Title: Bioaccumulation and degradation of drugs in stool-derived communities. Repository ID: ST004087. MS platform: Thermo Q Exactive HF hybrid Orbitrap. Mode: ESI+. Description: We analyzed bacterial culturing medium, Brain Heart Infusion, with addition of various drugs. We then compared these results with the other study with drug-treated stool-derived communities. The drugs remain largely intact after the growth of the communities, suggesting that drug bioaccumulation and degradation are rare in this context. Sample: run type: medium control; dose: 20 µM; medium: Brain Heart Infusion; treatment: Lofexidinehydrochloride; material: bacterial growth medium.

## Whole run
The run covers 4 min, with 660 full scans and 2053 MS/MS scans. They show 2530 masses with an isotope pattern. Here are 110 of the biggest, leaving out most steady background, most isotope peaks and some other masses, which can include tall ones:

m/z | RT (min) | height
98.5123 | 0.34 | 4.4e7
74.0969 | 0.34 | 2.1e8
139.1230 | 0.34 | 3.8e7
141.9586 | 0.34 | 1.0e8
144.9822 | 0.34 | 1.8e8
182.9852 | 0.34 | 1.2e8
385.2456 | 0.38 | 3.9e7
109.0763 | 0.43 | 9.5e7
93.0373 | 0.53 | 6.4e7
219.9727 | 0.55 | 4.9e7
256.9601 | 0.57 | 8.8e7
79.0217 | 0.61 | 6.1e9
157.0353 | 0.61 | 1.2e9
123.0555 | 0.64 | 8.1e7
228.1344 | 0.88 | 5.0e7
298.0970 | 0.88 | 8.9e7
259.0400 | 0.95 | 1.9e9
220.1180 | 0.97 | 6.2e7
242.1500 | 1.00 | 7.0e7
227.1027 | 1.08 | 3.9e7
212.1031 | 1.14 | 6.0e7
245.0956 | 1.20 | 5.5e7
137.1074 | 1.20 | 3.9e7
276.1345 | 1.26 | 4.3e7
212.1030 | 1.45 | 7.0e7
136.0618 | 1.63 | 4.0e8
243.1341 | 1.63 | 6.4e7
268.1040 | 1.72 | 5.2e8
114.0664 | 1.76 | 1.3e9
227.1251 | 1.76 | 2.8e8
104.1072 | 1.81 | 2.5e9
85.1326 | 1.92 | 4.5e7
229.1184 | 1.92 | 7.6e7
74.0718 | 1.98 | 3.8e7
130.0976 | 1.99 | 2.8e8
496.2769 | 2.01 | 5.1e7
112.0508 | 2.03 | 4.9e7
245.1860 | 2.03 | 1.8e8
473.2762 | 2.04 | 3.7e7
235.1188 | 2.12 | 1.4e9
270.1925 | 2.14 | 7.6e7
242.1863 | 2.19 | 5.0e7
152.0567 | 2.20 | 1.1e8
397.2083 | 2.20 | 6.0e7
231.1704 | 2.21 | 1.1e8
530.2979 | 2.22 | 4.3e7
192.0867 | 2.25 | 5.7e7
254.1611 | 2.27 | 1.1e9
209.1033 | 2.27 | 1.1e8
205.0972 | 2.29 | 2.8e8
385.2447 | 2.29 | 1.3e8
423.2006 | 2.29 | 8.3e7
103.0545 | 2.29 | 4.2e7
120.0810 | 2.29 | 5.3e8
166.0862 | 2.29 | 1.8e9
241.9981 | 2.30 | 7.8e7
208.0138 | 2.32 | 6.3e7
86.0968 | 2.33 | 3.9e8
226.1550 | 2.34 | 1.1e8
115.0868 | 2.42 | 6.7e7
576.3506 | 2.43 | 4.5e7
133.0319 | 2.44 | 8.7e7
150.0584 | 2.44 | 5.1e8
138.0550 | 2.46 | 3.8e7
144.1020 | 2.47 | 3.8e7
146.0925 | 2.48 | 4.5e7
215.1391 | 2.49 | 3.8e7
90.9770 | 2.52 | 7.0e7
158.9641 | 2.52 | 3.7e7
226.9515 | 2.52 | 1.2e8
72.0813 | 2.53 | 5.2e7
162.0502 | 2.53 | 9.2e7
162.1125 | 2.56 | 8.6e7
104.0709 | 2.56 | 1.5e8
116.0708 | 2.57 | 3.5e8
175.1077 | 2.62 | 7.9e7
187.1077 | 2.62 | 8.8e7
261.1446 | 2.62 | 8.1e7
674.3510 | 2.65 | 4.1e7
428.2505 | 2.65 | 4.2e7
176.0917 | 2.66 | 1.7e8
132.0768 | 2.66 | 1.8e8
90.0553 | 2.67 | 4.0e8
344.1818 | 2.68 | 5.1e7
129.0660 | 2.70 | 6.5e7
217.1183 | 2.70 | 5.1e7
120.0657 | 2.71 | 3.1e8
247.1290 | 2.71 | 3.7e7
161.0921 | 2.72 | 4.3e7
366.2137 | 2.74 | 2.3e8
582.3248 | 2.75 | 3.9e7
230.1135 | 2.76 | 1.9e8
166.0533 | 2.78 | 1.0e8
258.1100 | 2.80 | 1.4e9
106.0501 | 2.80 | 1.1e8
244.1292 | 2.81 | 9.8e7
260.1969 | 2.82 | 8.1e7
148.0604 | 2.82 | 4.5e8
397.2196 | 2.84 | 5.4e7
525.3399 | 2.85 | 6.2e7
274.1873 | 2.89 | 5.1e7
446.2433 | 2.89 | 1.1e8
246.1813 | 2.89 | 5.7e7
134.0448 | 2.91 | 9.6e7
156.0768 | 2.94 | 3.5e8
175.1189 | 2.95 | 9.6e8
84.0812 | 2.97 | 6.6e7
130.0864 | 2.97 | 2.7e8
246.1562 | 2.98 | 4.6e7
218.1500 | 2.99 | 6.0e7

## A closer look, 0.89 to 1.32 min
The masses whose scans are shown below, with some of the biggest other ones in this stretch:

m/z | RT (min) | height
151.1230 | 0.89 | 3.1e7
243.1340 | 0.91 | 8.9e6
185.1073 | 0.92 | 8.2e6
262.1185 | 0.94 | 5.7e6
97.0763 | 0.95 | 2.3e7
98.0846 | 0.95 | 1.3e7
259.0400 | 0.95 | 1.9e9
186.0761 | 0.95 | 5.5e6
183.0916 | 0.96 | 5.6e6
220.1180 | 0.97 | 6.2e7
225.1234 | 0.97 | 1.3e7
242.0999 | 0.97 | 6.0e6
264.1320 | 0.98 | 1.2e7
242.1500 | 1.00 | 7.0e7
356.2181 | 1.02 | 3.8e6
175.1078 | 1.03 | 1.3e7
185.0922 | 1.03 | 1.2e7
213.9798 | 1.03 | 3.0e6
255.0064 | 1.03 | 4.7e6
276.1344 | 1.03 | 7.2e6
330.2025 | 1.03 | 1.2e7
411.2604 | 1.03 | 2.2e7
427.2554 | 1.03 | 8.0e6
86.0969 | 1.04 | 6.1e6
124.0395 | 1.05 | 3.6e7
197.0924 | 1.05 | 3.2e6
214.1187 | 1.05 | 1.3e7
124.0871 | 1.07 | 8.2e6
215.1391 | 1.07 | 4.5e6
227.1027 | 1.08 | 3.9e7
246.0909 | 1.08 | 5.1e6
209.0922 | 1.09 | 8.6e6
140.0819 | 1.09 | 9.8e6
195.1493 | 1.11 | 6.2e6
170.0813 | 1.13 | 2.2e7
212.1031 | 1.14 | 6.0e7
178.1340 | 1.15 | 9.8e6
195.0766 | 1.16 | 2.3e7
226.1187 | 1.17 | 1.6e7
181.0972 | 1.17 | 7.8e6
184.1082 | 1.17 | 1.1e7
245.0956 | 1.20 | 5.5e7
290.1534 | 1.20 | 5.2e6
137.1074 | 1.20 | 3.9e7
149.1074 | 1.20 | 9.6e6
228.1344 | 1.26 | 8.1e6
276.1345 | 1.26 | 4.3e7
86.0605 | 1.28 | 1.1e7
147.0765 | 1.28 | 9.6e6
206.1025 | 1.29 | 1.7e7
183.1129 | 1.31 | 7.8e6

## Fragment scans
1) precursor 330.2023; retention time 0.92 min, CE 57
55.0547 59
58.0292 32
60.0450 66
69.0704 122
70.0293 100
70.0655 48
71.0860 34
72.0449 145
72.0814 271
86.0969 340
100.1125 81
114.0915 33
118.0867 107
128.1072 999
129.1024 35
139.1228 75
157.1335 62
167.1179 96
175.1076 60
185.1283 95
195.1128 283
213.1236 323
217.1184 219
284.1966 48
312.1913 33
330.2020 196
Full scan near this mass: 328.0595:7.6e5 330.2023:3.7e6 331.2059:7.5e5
Ion C15H28N3O5+, likely [M+H]+ of C15H27N3O5; structure open.
Peaks:
m/z 55.0547 C4H7+
m/z 60.0450 C2H6NO+
m/z 69.0704 C5H9+
m/z 70.0293 C3H4NO+
m/z 70.0655 C4H8N+
m/z 72.0449 C3H6NO+
m/z 72.0814 C4H10N+
m/z 86.0969 C5H12N+
m/z 100.1125 C6H14N+
m/z 118.0867 C5H12NO2+
m/z 128.1072 C7H14NO+
m/z 139.1228 C8H15N2+
m/z 157.1335 C8H17N2O+
m/z 167.1179 C9H15N2O+
m/z 175.1076 C7H15N2O3+
m/z 185.1283 C9H17N2O2+
m/z 195.1128 C10H15N2O2+
m/z 213.1236 C10H17N2O3+
m/z 217.1184 C9H17N2O4+
m/z 330.2020 C15H28N3O5+ precursor

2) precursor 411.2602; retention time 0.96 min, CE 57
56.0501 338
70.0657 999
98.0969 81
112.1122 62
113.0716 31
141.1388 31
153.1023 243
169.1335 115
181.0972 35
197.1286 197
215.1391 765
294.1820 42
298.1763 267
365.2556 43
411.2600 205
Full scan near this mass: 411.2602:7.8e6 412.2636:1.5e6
Ion C20H35N4O5+, likely [M+H]+ of C20H34N4O5; structure open.
Peaks:
m/z 56.0501 C3H6N+
m/z 70.0657 C4H8N+
m/z 98.0969 C6H12N+
m/z 112.1122 C7H14N+
m/z 153.1023 C8H13N2O+
m/z 169.1335 C9H17N2O+
m/z 197.1286 C10H17N2O2+
m/z 215.1391 C10H19N2O3+
m/z 294.1820 C15H24N3O3+
m/z 298.1763 C14H24N3O4+
m/z 365.2556 C19H33N4O3+
m/z 411.2600 C20H35N4O5+ precursor

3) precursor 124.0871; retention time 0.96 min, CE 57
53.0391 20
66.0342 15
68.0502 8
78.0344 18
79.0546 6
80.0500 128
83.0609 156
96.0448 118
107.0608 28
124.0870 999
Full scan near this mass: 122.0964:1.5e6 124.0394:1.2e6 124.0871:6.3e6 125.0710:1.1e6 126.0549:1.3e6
Composition C6H10N3+; not identified further.
Peaks:
m/z 53.0391 C4H5+
m/z 66.0342 C4H4N+
m/z 68.0502 C4H6N+
m/z 78.0344 C5H4N+
m/z 80.0500 C5H6N+
m/z 83.0609 C4H7N2+
m/z 107.0608 C6H7N2+
m/z 124.0870 C6H10N3+ precursor

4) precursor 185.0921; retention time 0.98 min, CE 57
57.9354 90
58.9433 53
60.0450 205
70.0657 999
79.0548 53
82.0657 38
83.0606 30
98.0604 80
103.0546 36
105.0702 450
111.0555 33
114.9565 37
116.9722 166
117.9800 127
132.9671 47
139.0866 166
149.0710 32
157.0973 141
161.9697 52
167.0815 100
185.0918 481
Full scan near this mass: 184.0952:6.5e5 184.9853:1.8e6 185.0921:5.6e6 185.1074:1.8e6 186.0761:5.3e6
Composition C8H13N2O3+; not identified further.
Possible structures for C8H12N2O3 [M+H]+ (probability):
O=C1NC(CO)C(=O)N2CCCC12: 46%
O=C1C(CO)NC(=O)N2CCCC12: 5%
something else: 49%
Peaks:
m/z 60.0450 C2H6NO+
m/z 70.0657 C4H8N+
m/z 79.0548 C6H7+
m/z 98.0604 C5H8NO+
m/z 139.0866 C7H11N2O+
m/z 157.0973 C7H13N2O2+
m/z 167.0815 C8H11N2O2+
m/z 185.0918 C8H13N2O3+ precursor

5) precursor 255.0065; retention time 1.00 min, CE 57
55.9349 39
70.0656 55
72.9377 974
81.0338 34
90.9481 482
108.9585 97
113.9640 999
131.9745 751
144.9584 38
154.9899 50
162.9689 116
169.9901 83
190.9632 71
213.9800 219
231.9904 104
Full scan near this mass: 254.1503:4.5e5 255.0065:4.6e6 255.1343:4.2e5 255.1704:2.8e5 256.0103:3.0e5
Likely inorganic or metal-containing ion.

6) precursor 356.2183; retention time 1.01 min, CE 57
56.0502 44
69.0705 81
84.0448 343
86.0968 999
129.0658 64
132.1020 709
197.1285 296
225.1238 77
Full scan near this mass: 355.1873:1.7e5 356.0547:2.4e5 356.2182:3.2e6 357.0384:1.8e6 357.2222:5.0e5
Composition C17H30N3O5+; not identified further.
Peaks:
m/z 56.0502 C3H6N+
m/z 69.0705 C5H9+
m/z 84.0448 C4H6NO+
m/z 86.0968 C5H12N+
m/z 129.0658 C5H9N2O2+
m/z 132.1020 C6H14NO2+
m/z 197.1285 C10H17N2O2+
m/z 225.1238 C11H17N2O3+

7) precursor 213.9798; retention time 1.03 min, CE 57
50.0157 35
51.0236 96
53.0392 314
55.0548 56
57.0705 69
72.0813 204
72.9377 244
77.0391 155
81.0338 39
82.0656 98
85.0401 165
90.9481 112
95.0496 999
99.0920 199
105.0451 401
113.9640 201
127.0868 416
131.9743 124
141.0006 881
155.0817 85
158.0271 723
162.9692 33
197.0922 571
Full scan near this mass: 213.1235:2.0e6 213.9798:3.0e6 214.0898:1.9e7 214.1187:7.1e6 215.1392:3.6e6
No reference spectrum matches. Formula: undetermined. Low-mass fragments fit 51.0236 C4H3+. The spectrum may be mixed.

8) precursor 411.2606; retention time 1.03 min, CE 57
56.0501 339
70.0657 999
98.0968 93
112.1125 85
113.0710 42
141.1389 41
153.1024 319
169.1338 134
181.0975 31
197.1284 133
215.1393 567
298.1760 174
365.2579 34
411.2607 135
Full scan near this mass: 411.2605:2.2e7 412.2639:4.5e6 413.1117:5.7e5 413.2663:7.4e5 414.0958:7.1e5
Ion C20H35N4O5+, likely [M+H]+ of C20H34N4O5; structure open. Class: Polypeptides.
Peaks:
m/z 56.0501 C3H6N+
m/z 70.0657 C4H8N+
m/z 98.0968 C6H12N+
m/z 112.1125 C7H14N+
m/z 113.0710 C5H9N2O+
m/z 141.1389 C8H17N2+
m/z 153.1024 C8H13N2O+
m/z 169.1338 C9H17N2O+
m/z 197.1284 C10H17N2O2+
m/z 215.1393 C10H19N2O3+
m/z 298.1760 C14H24N3O4+
m/z 411.2607 C20H35N4O5+ precursor

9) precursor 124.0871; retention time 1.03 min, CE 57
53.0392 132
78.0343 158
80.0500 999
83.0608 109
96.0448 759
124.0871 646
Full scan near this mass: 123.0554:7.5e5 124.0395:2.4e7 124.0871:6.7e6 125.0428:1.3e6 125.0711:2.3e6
Ion C6H10N3+, likely [M+H]+ of C6H9N3; structure open.
Possible structures for C6H9N3 [M+H]+ (probability):
benzene-1,3,5-triamine, Nc1cc(N)cc(N)c1: 12%
2,5-dimethylpyrimidin-4-amine, Cc1ncc(C)c(N)n1: 5%
2-amino-4,6-dimethylpyrimidine, Cc1cc(C)nc(N)n1: 4%
something else: 79%
Peaks:
m/z 53.0392 C4H5+
m/z 78.0343 C5H4N+
m/z 80.0500 C5H6N+
m/z 83.0608 C4H7N2+
m/z 124.0871 C6H10N3+ precursor

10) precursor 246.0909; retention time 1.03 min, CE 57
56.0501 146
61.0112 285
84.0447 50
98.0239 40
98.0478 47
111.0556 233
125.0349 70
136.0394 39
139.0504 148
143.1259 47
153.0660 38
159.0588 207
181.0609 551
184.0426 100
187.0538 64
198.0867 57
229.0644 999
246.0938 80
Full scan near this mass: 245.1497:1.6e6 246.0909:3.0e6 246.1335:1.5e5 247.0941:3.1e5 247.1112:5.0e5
Ion C9H16N3O3S+, likely [M+H]+ of C9H15N3O3S; structure open.
Possible structures for C9H15N3O3S [M+H]+ (probability):
CSCCC1NC(=O)C(CC(N)=O)NC1=O (in silico): 17%
something else: 83%
Peaks:
m/z 56.0501 C3H6N+
m/z 61.0112 C2H5S+
m/z 84.0447 C4H6NO+
m/z 98.0239 C4H4NO2+
m/z 111.0556 C5H7N2O+
m/z 125.0349 C5H5N2O2+
m/z 139.0504 C6H7N2O2+
m/z 159.0588 C6H11N2OS+
m/z 181.0609 C8H9N2O3+
m/z 184.0426 C8H10NO2S+
m/z 187.0538 C7H11N2O2S+
m/z 229.0644 C9H13N2O3S+
m/z 246.0938 C9H16N3O3S+ precursor

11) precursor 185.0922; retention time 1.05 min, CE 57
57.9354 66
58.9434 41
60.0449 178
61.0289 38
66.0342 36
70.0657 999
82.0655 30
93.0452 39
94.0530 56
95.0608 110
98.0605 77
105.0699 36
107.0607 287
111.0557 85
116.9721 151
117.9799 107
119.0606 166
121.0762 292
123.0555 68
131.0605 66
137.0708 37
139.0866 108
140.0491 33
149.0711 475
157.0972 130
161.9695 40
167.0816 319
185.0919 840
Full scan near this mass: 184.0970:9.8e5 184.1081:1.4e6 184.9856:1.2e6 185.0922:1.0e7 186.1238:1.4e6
Tentatively O=C1NC(CO)C(=O)N2CCCC12 or a related isomer (C8H12N2O3, [M+H]+).
Peaks:
m/z 60.0449 C2H6NO+
m/z 70.0657 C4H8N+
m/z 95.0608 C5H7N2+
m/z 98.0605 C5H8NO+
m/z 107.0607 C6H7N2+
m/z 111.0557 C5H7N2O+
m/z 119.0606 C7H7N2+
m/z 121.0762 C7H9N2+
m/z 123.0555 C6H7N2O+
m/z 131.0605 C8H7N2+
m/z 139.0866 C7H11N2O+
m/z 149.0711 C8H9N2O+
m/z 157.0972 C7H13N2O2+
m/z 167.0816 C8H11N2O2+
m/z 185.0919 C8H13N2O3+ precursor

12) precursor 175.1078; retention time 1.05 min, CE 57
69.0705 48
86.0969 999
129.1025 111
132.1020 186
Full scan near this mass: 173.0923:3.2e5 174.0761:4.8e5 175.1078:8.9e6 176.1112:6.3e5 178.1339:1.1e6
Tentatively 2-(carbamoylamino)-3-methylpentanoic acid, CCC(C)C(NC(N)=O)C(=O)O or a related isomer (C7H14N2O3, [M+H]+). Class: Carboxylic acids and derivatives.
Possible structures for C7H14N2O3 [M+H]+ (probability):
2-(carbamoylamino)-3-methylpentanoic acid, CCC(C)C(NC(N)=O)C(=O)O: 40%
CC(C)CC(NC(N)=O)C(=O)O: 4%
something else: 56%
Peaks:
m/z 69.0705 C5H9+
m/z 86.0969 C5H12N+
m/z 129.1025 C6H13N2O+
m/z 132.1020 C6H14NO2+

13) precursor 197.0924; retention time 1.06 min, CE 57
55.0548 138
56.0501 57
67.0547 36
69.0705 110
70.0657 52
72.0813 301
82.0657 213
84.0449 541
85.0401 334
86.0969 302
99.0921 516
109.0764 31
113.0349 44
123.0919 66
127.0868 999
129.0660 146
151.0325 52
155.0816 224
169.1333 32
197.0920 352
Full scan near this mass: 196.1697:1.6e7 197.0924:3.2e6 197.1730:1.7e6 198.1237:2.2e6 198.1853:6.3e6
Composition C9H13N2O3+; not identified further.
Peaks:
m/z 55.0548 C4H7+
m/z 56.0501 C3H6N+
m/z 69.0705 C5H9+
m/z 70.0657 C4H8N+
m/z 72.0813 C4H10N+
m/z 82.0657 C5H8N+
m/z 84.0449 C4H6NO+
m/z 85.0401 C3H5N2O+
m/z 99.0921 C5H11N2+
m/z 113.0349 C4H5N2O2+
m/z 123.0919 C7H11N2+
m/z 127.0868 C6H11N2O+
m/z 129.0660 C5H9N2O2+
m/z 155.0816 C7H11N2O2+
m/z 197.0920 C9H13N2O3+ precursor

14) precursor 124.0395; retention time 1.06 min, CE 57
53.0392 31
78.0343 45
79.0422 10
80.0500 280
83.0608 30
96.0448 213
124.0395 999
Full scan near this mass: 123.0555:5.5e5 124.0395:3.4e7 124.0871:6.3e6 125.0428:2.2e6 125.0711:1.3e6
[M+H]+ of nicotinic acid (C6H5NO2); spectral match. O=C(O)c1cccnc1 The spectrum does not separate it from Isonicotinic acid (O=C(O)c1ccncc1).
Peaks:
m/z 53.0392 C4H5+
m/z 78.0343 C5H4N+
m/z 80.0500 C5H6N+
m/z 96.0448 C5H6NO+
m/z 124.0395 C6H6NO2+ precursor

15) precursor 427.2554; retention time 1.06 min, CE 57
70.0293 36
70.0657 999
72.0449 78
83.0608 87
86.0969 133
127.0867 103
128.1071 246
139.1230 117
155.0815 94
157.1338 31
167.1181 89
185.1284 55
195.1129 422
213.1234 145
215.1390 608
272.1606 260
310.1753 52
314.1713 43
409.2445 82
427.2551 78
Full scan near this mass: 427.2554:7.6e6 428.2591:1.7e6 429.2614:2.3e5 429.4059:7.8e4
Ion C20H35N4O6+, likely [M+H]+ of C20H34N4O6; structure open. Class: Polypeptides.
Possible structures for C20H34N4O6 [M+H]+ (probability):
CC(=O)NC(CC(C)C)C(=O)NCC(=O)N1CCCC1C(=O)NC(C(=O)O)C(C)C (in silico): 12%
something else: 88%
Peaks:
m/z 70.0657 C4H8N+
m/z 72.0449 C3H6NO+
m/z 83.0608 C4H7N2+
m/z 86.0969 C5H12N+
m/z 127.0867 C6H11N2O+
m/z 128.1071 C7H14NO+
m/z 139.1230 C8H15N2+
m/z 155.0815 C7H11N2O2+
m/z 167.1181 C9H15N2O+
m/z 185.1284 C9H17N2O2+
m/z 195.1129 C10H15N2O2+
m/z 213.1234 C10H17N2O3+
m/z 215.1390 C10H19N2O3+
m/z 272.1606 C12H22N3O4+
m/z 314.1713 C14H24N3O5+
m/z 409.2445 C20H33N4O5+
m/z 427.2551 C20H35N4O6+ precursor

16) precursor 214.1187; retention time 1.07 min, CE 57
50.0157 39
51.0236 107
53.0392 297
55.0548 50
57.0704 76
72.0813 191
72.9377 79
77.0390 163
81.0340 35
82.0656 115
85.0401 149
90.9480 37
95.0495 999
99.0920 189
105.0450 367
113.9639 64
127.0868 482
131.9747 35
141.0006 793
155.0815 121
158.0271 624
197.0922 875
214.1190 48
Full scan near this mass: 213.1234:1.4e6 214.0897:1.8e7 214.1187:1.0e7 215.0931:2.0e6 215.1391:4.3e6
Ion C9H16N3O3+, likely [M+H]+ of C9H15N3O3; structure open. Class: Carboxylic acids and derivatives.
Possible structures for C9H15N3O3 [M+H]+ (probability):
2-[(2S,5S)-3,6-dioxo-5-propan-2-ylpiperazin-2-yl]acetamide, CC(C)C1NC(=O)C(CC(N)=O)NC1=O (in silico): 14%
N-[1-(2,5-dioxoimidazolidin-4-yl)-2-methylpropyl]acetamide, CC(=O)NC(C(C)C)C1NC(=O)NC1=O: 3%
something else: 83%
Peaks:
m/z 51.0236 C4H3+
m/z 53.0392 C4H5+
m/z 55.0548 C4H7+
m/z 57.0704 C4H9+
m/z 72.0813 C4H10N+
m/z 77.0390 C6H5+
m/z 82.0656 C5H8N+
m/z 85.0401 C3H5N2O+
m/z 95.0495 C6H7O+
m/z 99.0920 C5H11N2+
m/z 105.0450 C6H5N2+
m/z 127.0868 C6H11N2O+
m/z 155.0815 C7H11N2O2+
m/z 197.0922 C9H13N2O3+
m/z 214.1190 C9H16N3O3+ precursor

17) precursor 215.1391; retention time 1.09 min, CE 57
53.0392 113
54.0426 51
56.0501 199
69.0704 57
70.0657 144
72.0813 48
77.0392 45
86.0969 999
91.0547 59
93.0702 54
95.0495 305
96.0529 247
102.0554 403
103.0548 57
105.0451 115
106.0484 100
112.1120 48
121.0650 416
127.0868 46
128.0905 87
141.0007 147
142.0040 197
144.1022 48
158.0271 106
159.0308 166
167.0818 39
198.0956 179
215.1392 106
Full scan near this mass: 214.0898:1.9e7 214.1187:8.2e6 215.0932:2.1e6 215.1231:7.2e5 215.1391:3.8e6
Comes out with scan 15, whose fragments include this mass, so it may be a piece broken off in the ion source. Without that clue: Ion C10H19N2O3+, likely [M+H]+ of C10H18N2O3; structure open.
Peaks:
m/z 53.0392 C4H5+
m/z 56.0501 C3H6N+
m/z 69.0704 C5H9+
m/z 70.0657 C4H8N+
m/z 72.0813 C4H10N+
m/z 77.0392 C6H5+
m/z 86.0969 C5H12N+
m/z 91.0547 C7H7+
m/z 93.0702 C7H9+
m/z 95.0495 C6H7O+
m/z 102.0554 C4H8NO2+
m/z 103.0548 C8H7+
m/z 105.0451 C6H5N2+
m/z 112.1120 C7H14N+
m/z 121.0650 C8H9O+
m/z 127.0868 C6H11N2O+
m/z 144.1022 C7H14NO2+
m/z 215.1392 C10H19N2O3+ precursor

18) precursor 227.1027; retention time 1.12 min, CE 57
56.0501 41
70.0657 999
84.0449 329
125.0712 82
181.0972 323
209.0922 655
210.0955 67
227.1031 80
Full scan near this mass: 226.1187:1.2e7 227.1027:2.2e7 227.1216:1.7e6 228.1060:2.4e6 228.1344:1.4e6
Tentatively Cyclo(Pro-Glu), O=C(O)CCC1NC(=O)C2CCCN2C1=O or a related isomer (C10H14N2O4, [M+H]+). Class: Carboxylic acids and derivatives.
Peaks:
m/z 56.0501 C3H6N+
m/z 70.0657 C4H8N+
m/z 84.0449 C4H6NO+
m/z 125.0712 C6H9N2O+
m/z 181.0972 C9H13N2O2+
m/z 209.0922 C10H13N2O3+
m/z 227.1031 C10H15N2O4+ precursor

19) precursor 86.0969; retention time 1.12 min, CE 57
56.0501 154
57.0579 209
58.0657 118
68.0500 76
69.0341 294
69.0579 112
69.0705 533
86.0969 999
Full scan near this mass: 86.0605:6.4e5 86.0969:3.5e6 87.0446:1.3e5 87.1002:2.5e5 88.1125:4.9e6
Ion C5H12N+, likely [M+H]+ of C5H11N; structure open.
Possible structures for C5H11N [M+H]+ (probability):
pentan-2-imine, CCCC(C)=N: 15%
Piperidine, C1CCNCC1: 10%
something else: 75%
Peaks:
m/z 56.0501 C3H6N+
m/z 58.0657 C3H8N+
m/z 69.0705 C5H9+
m/z 86.0969 C5H12N+ precursor

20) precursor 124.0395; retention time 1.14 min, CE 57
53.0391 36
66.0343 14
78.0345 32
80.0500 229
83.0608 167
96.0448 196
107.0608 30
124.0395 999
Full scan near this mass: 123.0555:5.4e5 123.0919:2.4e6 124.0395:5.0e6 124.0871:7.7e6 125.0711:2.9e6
Likely nicotinic acid, O=C(O)c1cccnc1 (C6H5NO2, [M+H]+). Class: Pyridines and derivatives. The spectrum may be mixed.
Possible structures for C6H5NO2 [M+H]+ (probability):
nicotinic acid, O=C(O)c1cccnc1: 71%
Isonicotinic acid, O=C(O)c1ccncc1: 7%
1,4-dihydrofuro[3,4-b]pyrrol-6-one, O=C1OCc2cc[nH]c21: 3%
something else: 19%
Peaks:
m/z 53.0391 C4H5+
m/z 66.0343 C4H4N+
m/z 78.0345 C5H4N+
m/z 80.0500 C5H6N+
m/z 96.0448 C5H6NO+
m/z 124.0395 C6H6NO2+ precursor

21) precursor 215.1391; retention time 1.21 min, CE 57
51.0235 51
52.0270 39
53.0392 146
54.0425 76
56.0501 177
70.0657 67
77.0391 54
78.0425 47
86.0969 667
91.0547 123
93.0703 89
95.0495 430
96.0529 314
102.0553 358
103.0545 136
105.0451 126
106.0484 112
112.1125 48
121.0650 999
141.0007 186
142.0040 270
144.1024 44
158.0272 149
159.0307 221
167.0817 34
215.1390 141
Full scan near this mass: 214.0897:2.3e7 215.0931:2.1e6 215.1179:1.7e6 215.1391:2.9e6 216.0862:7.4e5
Comes out with scan 15, which has this ion among its fragments, so it may be a piece formed before the scan. From this scan alone: Ion formula probably C10H19N2O3+. This scan alone may not settle the call. The spectrum may be mixed.
Peaks:
m/z 51.0235 C4H3+
m/z 53.0392 C4H5+
m/z 56.0501 C3H6N+
m/z 70.0657 C4H8N+
m/z 77.0391 C6H5+
m/z 86.0969 C5H12N+
m/z 91.0547 C7H7+
m/z 93.0703 C7H9+
m/z 95.0495 C6H7O+
m/z 102.0553 C4H8NO2+
m/z 103.0545 C8H7+
m/z 105.0451 C6H5N2+
m/z 112.1125 C7H14N+
m/z 121.0650 C8H9O+
m/z 144.1024 C7H14NO2+
m/z 215.1390 C10H19N2O3+ precursor

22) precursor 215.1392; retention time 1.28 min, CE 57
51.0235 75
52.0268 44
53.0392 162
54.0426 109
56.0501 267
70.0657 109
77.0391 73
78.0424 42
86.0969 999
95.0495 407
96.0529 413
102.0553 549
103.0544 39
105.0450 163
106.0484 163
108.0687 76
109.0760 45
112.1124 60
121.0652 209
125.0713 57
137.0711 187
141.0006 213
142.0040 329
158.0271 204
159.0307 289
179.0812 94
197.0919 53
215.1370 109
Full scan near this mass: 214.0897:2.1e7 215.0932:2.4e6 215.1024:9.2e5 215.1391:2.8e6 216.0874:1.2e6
This mass peaks at the same time as that of scan 15, which has this ion among its fragments, so it may be a piece formed before the scan. From this scan alone: Ion C10H19N2O3+, likely [M+H]+ of C10H18N2O3; structure open. Class: Carboxylic acids and derivatives. The spectrum may be mixed.
Peaks:
m/z 51.0235 C4H3+
m/z 53.0392 C4H5+
m/z 56.0501 C3H6N+
m/z 70.0657 C4H8N+
m/z 77.0391 C6H5+
m/z 86.0969 C5H12N+
m/z 95.0495 C6H7O+
m/z 102.0553 C4H8NO2+
m/z 105.0450 C6H5N2+
m/z 109.0760 C6H9N2+
m/z 112.1124 C7H14N+
m/z 121.0652 C8H9O+
m/z 125.0713 C6H9N2O+
m/z 137.0711 C7H9N2O+

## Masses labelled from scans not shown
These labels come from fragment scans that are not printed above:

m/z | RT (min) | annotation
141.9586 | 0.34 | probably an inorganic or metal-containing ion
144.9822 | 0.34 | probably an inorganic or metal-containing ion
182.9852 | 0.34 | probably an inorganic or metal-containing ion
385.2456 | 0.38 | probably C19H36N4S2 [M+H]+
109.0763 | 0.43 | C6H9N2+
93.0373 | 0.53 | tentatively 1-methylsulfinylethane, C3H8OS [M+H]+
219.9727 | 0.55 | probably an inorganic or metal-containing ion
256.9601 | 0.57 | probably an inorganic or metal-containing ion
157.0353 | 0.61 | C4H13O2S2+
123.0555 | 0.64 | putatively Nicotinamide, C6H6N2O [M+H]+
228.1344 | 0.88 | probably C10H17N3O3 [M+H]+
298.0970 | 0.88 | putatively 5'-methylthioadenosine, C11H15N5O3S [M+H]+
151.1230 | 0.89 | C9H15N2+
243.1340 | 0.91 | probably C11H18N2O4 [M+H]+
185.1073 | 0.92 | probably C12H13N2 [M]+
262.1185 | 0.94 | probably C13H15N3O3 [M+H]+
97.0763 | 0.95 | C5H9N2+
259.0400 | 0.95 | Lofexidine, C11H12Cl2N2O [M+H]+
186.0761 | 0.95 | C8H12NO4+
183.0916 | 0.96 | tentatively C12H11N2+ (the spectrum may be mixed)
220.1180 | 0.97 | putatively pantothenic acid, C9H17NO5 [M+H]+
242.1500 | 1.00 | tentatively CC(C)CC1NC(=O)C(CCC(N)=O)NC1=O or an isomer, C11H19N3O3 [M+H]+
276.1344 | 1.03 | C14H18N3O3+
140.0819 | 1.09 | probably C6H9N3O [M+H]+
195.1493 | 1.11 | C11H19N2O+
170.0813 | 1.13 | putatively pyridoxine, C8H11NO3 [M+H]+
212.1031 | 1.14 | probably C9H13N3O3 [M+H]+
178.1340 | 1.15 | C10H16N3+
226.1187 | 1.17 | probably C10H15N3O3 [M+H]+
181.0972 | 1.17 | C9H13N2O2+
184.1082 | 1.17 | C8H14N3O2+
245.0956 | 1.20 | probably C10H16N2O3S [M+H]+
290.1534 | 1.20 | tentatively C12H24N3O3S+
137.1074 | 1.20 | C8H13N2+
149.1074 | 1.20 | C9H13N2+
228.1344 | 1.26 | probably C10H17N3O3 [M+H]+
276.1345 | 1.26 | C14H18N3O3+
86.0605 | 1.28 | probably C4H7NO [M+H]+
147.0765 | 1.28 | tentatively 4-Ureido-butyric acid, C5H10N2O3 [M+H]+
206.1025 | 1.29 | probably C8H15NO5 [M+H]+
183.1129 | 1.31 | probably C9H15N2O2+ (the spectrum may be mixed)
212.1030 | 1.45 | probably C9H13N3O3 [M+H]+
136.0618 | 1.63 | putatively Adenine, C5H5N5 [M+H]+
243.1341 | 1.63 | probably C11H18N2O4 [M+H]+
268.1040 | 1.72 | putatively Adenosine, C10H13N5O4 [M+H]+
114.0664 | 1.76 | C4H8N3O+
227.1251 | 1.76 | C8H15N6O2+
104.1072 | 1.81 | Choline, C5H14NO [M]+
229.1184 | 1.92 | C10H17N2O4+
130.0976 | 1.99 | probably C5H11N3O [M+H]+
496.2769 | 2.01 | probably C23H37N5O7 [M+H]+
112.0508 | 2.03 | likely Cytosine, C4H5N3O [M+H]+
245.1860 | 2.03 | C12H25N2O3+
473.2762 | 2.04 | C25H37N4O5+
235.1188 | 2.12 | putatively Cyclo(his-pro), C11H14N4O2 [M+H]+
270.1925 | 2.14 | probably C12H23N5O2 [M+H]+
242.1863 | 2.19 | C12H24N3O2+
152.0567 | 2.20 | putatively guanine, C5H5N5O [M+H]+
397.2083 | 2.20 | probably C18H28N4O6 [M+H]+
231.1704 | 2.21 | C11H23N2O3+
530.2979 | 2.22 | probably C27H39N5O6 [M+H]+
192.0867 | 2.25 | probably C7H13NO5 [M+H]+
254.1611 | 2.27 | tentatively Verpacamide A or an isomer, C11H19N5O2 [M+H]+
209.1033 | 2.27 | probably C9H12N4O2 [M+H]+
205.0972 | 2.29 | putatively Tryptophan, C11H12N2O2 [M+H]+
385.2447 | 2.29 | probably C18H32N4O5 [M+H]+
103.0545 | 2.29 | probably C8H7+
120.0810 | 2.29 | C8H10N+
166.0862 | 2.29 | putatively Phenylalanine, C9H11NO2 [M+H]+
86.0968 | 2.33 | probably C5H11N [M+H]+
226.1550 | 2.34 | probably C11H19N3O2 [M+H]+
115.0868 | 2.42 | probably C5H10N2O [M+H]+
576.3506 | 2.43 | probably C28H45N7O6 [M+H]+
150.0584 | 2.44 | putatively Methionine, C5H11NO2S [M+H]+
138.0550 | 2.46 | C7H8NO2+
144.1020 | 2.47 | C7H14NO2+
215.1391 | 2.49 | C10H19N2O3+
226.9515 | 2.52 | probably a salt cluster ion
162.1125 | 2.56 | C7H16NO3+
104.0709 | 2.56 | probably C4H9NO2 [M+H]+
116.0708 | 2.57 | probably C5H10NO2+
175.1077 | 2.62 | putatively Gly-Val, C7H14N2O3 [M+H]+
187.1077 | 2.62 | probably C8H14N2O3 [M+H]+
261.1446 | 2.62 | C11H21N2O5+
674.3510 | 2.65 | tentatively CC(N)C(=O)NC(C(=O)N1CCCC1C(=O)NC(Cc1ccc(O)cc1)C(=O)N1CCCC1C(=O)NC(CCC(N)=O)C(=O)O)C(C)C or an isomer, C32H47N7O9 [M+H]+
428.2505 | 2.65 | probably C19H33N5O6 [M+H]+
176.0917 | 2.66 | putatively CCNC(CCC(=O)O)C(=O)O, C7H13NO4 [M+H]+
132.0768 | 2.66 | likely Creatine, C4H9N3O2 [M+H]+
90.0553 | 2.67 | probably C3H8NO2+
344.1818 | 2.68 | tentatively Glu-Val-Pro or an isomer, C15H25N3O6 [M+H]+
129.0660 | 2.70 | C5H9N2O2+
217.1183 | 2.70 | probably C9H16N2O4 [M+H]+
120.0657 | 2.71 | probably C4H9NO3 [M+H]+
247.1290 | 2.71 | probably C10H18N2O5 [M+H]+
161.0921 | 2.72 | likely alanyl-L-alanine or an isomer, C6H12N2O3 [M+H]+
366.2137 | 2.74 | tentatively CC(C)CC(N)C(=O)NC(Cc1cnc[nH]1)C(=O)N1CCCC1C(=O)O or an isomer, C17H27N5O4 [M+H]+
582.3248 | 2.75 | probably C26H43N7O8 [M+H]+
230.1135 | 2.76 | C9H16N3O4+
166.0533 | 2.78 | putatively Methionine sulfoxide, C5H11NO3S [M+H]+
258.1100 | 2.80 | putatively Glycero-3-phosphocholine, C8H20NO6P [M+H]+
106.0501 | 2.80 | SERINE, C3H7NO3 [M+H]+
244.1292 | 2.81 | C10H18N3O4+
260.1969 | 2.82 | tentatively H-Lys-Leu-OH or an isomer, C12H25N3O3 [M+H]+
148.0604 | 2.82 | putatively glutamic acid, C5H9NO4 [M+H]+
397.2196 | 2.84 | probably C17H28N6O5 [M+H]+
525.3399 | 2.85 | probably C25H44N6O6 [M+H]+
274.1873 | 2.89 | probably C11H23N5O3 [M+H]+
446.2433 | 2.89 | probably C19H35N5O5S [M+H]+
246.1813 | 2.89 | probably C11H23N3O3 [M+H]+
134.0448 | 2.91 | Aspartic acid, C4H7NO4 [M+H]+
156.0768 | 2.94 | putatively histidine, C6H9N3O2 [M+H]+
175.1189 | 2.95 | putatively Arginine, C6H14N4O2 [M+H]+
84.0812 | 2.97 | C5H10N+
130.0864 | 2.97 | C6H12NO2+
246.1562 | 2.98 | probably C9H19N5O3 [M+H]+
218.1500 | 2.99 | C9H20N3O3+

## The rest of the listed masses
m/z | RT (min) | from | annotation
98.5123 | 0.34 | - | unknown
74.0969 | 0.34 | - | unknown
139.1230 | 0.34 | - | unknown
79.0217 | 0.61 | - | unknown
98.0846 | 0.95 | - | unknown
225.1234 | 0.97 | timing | probably [M+H-NH3]+ of the molecule that gives 242.1500 (tentatively CC(C)CC1NC(=O)C(CCC(N)=O)NC1=O or an isomer)
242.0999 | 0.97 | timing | probably [M+Na]+ of the molecule that gives 220.1180 (putatively pantothenic acid)
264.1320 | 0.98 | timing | probably [M+Na]+ of the molecule that gives 242.1500 (tentatively CC(C)CC1NC(=O)C(CCC(N)=O)NC1=O or an isomer)
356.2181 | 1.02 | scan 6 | C17H30N3O5+
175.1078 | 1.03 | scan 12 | tentatively 2-(carbamoylamino)-3-methylpentanoic acid or an isomer, C7H14N2O3 [M+H]+
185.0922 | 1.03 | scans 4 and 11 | tentatively O=C1NC(CO)C(=O)N2CCCC12 or an isomer, C8H12N2O3 [M+H]+
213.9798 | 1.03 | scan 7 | unknown
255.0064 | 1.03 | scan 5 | probably an inorganic or metal-containing ion
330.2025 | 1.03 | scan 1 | probably C15H27N3O5 [M+H]+
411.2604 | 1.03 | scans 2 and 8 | probably C20H34N4O5 [M+H]+
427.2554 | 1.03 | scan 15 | probably C20H34N4O6 [M+H]+
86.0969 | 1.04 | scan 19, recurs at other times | probably C5H11N [M+H]+ (perhaps background, or a peak's tail)
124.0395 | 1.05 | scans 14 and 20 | putatively nicotinic acid or an isomer, C6H5NO2 [M+H]+
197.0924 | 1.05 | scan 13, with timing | probably [M+H-NH3]+ of the molecule that gives 214.1187 (C9H15N3O3)
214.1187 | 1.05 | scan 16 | probably C9H15N3O3 [M+H]+
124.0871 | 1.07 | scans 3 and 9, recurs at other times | probably C6H9N3 [M+H]+ (perhaps background, or a peak's tail)
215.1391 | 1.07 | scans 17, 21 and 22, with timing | C10H19N2O3+, probably an in-source fragment of the molecule that gives 427.2554 (C20H34N4O6)
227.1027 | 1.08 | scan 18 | tentatively Cyclo(Pro-Glu) or an isomer, C10H14N2O4 [M+H]+
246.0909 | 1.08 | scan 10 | probably C9H15N3O3S [M+H]+
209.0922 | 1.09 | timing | probably [M+H-H2O]+ of the molecule that gives 227.1027 (tentatively Cyclo(Pro-Glu) or an isomer)
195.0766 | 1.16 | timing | probably [M+H-NH3]+ of the molecule that gives 212.1031 (C9H13N3O3)
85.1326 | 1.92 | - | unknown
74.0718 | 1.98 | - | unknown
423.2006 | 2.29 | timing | probably [M+K]+ of the molecule that gives 385.2447 (C18H32N4O5)
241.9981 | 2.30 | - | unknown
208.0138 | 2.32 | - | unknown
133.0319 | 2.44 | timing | probably [M+H-NH3]+ of the molecule that gives 150.0584 (putatively Methionine)
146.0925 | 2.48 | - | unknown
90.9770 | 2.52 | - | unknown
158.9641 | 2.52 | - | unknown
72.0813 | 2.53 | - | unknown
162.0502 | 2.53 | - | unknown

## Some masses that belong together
- At 0.97 min, 2 masses probably come from one molecule, putatively pantothenic acid (C9H17NO5): 220.1180 [M+H]+ and 242.0999 [M+Na]+.
- At 1.00 min, 3 masses probably come from one molecule, tentatively CC(C)CC1NC(=O)C(CCC(N)=O)NC1=O or an isomer (C11H19N3O3): 242.1500 [M+H]+, 264.1320 [M+Na]+ and 225.1234 [M+H-NH3]+.
- At 1.03 min, 2 masses probably come from one molecule, C20H34N4O6: 427.2554 [M+H]+ and 215.1391 fragment.
- At 1.05 min, 2 masses probably come from one molecule, C9H15N3O3: 214.1187 [M+H]+ and 197.0924 [M+H-NH3]+.
- At 1.08 min, 2 masses probably come from one molecule, tentatively Cyclo(Pro-Glu) or an isomer (C10H14N2O4): 227.1027 [M+H]+ and 209.0922 [M+H-H2O]+.
- At 1.14 min, 2 masses probably come from one molecule, C9H13N3O3: 212.1031 [M+H]+ and 195.0766 [M+H-NH3]+.
- At 2.29 min, 2 masses probably come from one molecule, C18H32N4O5: 385.2447 [M+H]+ and 423.2006 [M+K]+.
- At 2.44 min, 2 masses probably come from one molecule, putatively Methionine (C5H11NO2S): 150.0584 [M+H]+ and 133.0319 [M+H-NH3]+.